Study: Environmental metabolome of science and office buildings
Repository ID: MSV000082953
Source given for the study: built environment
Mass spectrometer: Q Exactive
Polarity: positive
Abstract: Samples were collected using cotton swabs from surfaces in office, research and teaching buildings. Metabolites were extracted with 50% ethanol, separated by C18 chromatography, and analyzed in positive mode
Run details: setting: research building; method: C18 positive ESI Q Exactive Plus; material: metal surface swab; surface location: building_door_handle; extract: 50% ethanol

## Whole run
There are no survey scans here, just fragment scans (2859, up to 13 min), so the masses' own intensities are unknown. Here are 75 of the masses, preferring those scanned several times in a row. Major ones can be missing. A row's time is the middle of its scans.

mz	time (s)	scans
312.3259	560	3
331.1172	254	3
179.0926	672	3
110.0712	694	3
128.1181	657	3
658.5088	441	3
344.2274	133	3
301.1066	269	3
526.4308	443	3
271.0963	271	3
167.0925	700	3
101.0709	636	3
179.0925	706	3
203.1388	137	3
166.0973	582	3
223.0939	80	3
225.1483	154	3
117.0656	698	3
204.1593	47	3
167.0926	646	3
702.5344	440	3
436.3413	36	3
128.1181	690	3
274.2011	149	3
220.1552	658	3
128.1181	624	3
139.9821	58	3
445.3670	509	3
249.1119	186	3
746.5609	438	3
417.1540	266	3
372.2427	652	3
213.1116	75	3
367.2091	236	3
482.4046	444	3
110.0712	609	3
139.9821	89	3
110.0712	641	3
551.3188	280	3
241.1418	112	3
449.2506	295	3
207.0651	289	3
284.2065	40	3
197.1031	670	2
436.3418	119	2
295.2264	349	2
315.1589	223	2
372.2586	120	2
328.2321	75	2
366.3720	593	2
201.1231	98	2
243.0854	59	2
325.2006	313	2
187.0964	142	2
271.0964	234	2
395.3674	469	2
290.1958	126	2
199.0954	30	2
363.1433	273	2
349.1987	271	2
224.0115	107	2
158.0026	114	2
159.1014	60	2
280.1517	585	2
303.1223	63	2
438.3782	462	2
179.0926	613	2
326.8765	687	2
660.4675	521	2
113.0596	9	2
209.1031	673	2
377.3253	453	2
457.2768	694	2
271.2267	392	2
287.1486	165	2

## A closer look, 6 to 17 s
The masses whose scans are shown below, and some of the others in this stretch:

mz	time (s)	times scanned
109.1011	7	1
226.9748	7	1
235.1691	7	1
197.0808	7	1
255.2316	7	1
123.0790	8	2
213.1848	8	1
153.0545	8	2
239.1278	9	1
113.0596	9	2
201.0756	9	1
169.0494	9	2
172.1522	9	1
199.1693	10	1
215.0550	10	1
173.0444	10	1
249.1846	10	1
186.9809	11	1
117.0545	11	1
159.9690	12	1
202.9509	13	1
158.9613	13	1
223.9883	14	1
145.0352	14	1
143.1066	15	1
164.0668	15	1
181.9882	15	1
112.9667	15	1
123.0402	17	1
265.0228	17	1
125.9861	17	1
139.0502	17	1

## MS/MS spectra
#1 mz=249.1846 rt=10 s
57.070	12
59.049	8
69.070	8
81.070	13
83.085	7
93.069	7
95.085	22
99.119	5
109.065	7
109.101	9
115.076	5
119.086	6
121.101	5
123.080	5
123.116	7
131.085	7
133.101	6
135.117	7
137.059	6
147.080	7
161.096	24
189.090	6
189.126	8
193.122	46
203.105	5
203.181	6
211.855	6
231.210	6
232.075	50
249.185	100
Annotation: C16H25O2+; most likely C16H24O2 as [M+H]+. No structure assigned.
Peaks:
249.185 C16H25O2+ (precursor)
193.122 C12H17O2+ loss of C4H8
189.126 C13H17O+ loss of C3H8O
161.096 C11H13O+ loss of C5H12O
147.080 C10H11O+
137.059 C8H9O2+
135.117 C10H15+
133.101 C10H13+
131.085 C10H11+
123.116 C9H15+
123.080 C8H11O+
121.101 C9H13+
119.086 C9H11+
115.076 C6H11O2+
109.101 C8H13+
109.065 C7H9O+
95.085 C7H11+
93.069 C7H9+
83.085 C6H11+
81.070 C6H9+
69.070 C5H9+
59.049 C3H7O+
57.070 C4H9+

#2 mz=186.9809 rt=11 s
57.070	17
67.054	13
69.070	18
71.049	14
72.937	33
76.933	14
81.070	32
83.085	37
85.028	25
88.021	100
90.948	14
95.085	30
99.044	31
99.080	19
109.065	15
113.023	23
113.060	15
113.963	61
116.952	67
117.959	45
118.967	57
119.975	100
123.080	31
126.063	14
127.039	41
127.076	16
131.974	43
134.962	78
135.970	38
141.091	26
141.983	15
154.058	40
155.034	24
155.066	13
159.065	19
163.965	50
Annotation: Reads as inorganic or metal-containing ion. A better scan would help confirm this.

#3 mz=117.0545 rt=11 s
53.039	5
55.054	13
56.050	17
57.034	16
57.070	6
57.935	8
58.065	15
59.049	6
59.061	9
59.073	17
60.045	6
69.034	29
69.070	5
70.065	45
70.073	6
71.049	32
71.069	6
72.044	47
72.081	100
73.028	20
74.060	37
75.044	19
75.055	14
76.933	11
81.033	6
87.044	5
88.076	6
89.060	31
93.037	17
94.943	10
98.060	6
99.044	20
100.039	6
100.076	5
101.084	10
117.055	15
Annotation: Precursor loses H2O to 99.044, CO to 89.060, C2H2O to 75.044, CH2O2 to 71.049. Small ions: 99.044 C5H7O2+, 89.060 C4H9O2+, 87.044 C4H7O2+, 75.055 C2H7N2O+, 75.044 C3H7O2+, 73.028 C3H5O2+, 72.044 C3H6NO+, 71.049 C4H7O+, 69.070 C5H9+, 69.034 C4H5O+, 60.045 C2H6NO+, 59.061 C2H7N2+, 59.049 C3H7O+, 57.070 C4H9+, 57.034 C3H5O+, 56.050 C3H6N+, 55.054 C4H7+, 53.039 C4H5+. Often a marker: 89.060 (polyethylene glycol unit); isomers are possible. No formula scored well. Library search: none.

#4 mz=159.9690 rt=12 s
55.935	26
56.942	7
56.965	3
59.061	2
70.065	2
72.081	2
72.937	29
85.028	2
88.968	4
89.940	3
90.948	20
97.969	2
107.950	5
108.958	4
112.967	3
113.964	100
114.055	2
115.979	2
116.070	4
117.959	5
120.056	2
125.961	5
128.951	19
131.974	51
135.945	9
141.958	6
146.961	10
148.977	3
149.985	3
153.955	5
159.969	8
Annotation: Reads as inorganic or metal-containing ion.

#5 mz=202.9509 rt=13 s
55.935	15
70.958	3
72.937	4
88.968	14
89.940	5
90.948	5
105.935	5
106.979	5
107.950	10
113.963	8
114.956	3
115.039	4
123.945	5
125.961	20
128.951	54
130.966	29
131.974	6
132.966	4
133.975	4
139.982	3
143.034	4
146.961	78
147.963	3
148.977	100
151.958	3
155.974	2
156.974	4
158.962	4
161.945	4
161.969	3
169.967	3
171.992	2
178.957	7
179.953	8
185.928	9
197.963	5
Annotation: Reads as inorganic or metal-containing ion.

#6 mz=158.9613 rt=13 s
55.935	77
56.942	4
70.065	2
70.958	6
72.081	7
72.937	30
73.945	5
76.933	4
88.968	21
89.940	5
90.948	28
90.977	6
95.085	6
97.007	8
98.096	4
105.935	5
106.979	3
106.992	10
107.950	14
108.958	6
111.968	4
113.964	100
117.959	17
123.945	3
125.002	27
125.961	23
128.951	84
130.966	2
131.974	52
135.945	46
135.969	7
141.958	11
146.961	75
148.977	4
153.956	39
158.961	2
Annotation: Reads as salt cluster ion.

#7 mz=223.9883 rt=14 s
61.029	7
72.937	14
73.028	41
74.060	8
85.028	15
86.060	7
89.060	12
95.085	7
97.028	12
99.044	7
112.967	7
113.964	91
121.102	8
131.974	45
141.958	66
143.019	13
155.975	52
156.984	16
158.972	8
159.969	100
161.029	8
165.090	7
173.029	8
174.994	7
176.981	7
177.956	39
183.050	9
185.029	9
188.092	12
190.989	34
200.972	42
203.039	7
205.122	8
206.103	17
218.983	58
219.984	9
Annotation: Reads as inorganic or metal-containing ion.

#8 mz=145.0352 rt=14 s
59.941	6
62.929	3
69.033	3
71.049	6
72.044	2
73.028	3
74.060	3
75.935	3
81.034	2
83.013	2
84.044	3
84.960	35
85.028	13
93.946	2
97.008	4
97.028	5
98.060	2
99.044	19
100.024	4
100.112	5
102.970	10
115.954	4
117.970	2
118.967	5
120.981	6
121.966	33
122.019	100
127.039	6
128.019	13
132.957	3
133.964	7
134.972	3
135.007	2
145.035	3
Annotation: Small ions: 99.044 C5H7O2+, 85.028 C4H5O2+, 71.049 C4H7O+. No formula scored well. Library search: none.

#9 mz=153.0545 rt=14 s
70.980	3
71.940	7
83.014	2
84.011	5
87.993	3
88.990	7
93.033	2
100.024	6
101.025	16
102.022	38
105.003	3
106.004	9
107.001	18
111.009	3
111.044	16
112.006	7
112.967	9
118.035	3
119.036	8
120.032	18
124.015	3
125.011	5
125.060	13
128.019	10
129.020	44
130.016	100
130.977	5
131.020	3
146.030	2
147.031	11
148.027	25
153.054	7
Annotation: Tentative composition C8H9O3+. Much of the strong signal is not assigned to this ion.

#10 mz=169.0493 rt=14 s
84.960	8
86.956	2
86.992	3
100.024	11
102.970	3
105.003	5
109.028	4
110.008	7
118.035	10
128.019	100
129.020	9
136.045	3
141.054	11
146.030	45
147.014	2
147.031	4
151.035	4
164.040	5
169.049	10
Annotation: The ion is C8H9O4+. A better scan would help confirm this. Much of the strong signal is not assigned to this ion.

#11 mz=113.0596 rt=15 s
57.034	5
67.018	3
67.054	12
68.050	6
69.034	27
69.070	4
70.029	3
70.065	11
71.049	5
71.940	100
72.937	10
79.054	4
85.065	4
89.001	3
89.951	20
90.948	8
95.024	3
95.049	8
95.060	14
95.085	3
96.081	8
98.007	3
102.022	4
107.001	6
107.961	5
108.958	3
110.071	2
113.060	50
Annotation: Precursor loses CH2O2 to 67.054. Small ions: 95.049 C6H7O+, 69.034 C4H5O+, 68.050 C4H6N+, 67.054 C5H7+, 57.034 C3H5O+. No formula scored well. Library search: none.

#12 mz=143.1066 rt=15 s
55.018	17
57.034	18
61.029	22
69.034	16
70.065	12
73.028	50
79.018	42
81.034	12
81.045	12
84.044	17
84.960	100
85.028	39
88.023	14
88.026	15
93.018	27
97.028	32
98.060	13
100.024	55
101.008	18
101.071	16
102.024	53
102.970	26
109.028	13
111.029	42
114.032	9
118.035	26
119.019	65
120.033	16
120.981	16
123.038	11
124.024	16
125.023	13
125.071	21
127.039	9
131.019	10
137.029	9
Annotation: Small ions: 101.071 C4H9N2O+, 98.060 C5H8NO+, 85.028 C4H5O2+, 84.044 C4H6NO+, 73.028 C3H5O2+, 70.065 C4H8N+, 69.034 C4H5O+, 61.029 C2H5O2+, 57.034 C3H5O+, 55.018 C3H3O+. Often a marker: 84.044 (glutamate or glutamine fragment); isomers are possible. No formula scored well. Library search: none.

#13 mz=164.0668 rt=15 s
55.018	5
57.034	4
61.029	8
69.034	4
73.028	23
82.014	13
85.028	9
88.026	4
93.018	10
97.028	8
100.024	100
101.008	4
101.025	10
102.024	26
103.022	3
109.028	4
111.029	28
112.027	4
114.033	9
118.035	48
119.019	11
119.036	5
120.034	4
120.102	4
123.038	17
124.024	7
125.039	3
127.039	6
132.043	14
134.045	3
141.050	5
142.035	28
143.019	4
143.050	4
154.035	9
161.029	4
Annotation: Small ions: 97.028 C5H5O2+, 85.028 C4H5O2+, 73.028 C3H5O2+, 61.029 C2H5O2+. No formula scored well. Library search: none.

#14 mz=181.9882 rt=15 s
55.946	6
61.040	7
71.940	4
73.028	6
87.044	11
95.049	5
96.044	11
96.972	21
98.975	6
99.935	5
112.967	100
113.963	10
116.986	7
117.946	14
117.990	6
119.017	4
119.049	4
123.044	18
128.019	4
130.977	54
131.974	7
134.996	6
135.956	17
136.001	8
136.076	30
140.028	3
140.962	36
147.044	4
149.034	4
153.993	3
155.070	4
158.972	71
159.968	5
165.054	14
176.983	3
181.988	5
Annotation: Reads as inorganic or metal-containing ion. A better scan would help confirm this.

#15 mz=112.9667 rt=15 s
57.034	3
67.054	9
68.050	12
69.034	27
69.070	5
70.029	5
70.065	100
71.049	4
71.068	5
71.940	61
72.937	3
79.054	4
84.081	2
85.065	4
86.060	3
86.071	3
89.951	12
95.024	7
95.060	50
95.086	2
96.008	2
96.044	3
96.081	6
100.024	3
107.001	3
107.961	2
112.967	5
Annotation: No formula scored well. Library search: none.

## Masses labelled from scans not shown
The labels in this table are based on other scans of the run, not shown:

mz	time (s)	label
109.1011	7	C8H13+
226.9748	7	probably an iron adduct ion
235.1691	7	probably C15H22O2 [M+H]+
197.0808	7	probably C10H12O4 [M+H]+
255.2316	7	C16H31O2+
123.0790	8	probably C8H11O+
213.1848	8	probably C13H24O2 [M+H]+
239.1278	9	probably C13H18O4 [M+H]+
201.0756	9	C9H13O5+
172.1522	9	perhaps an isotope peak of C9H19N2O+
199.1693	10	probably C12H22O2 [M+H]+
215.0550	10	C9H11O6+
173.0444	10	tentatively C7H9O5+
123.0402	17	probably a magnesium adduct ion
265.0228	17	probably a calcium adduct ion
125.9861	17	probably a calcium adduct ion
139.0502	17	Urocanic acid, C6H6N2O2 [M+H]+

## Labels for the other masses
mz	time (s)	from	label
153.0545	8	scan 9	tentatively C8H9O3+ (the spectrum may be mixed)
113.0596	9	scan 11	unlabelled
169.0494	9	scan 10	probably C8H9O4+ (the spectrum may be mixed)
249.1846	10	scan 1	probably C16H24O2 [M+H]+
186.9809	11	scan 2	probably an inorganic or metal-containing ion
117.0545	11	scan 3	unlabelled
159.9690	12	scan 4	probably an inorganic or metal-containing ion
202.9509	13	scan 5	probably an inorganic or metal-containing ion
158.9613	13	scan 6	probably a salt cluster ion
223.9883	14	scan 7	probably an inorganic or metal-containing ion
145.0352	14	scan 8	unlabelled
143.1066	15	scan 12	unlabelled
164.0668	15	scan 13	unlabelled
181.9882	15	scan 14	probably an inorganic or metal-containing ion
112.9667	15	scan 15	unlabelled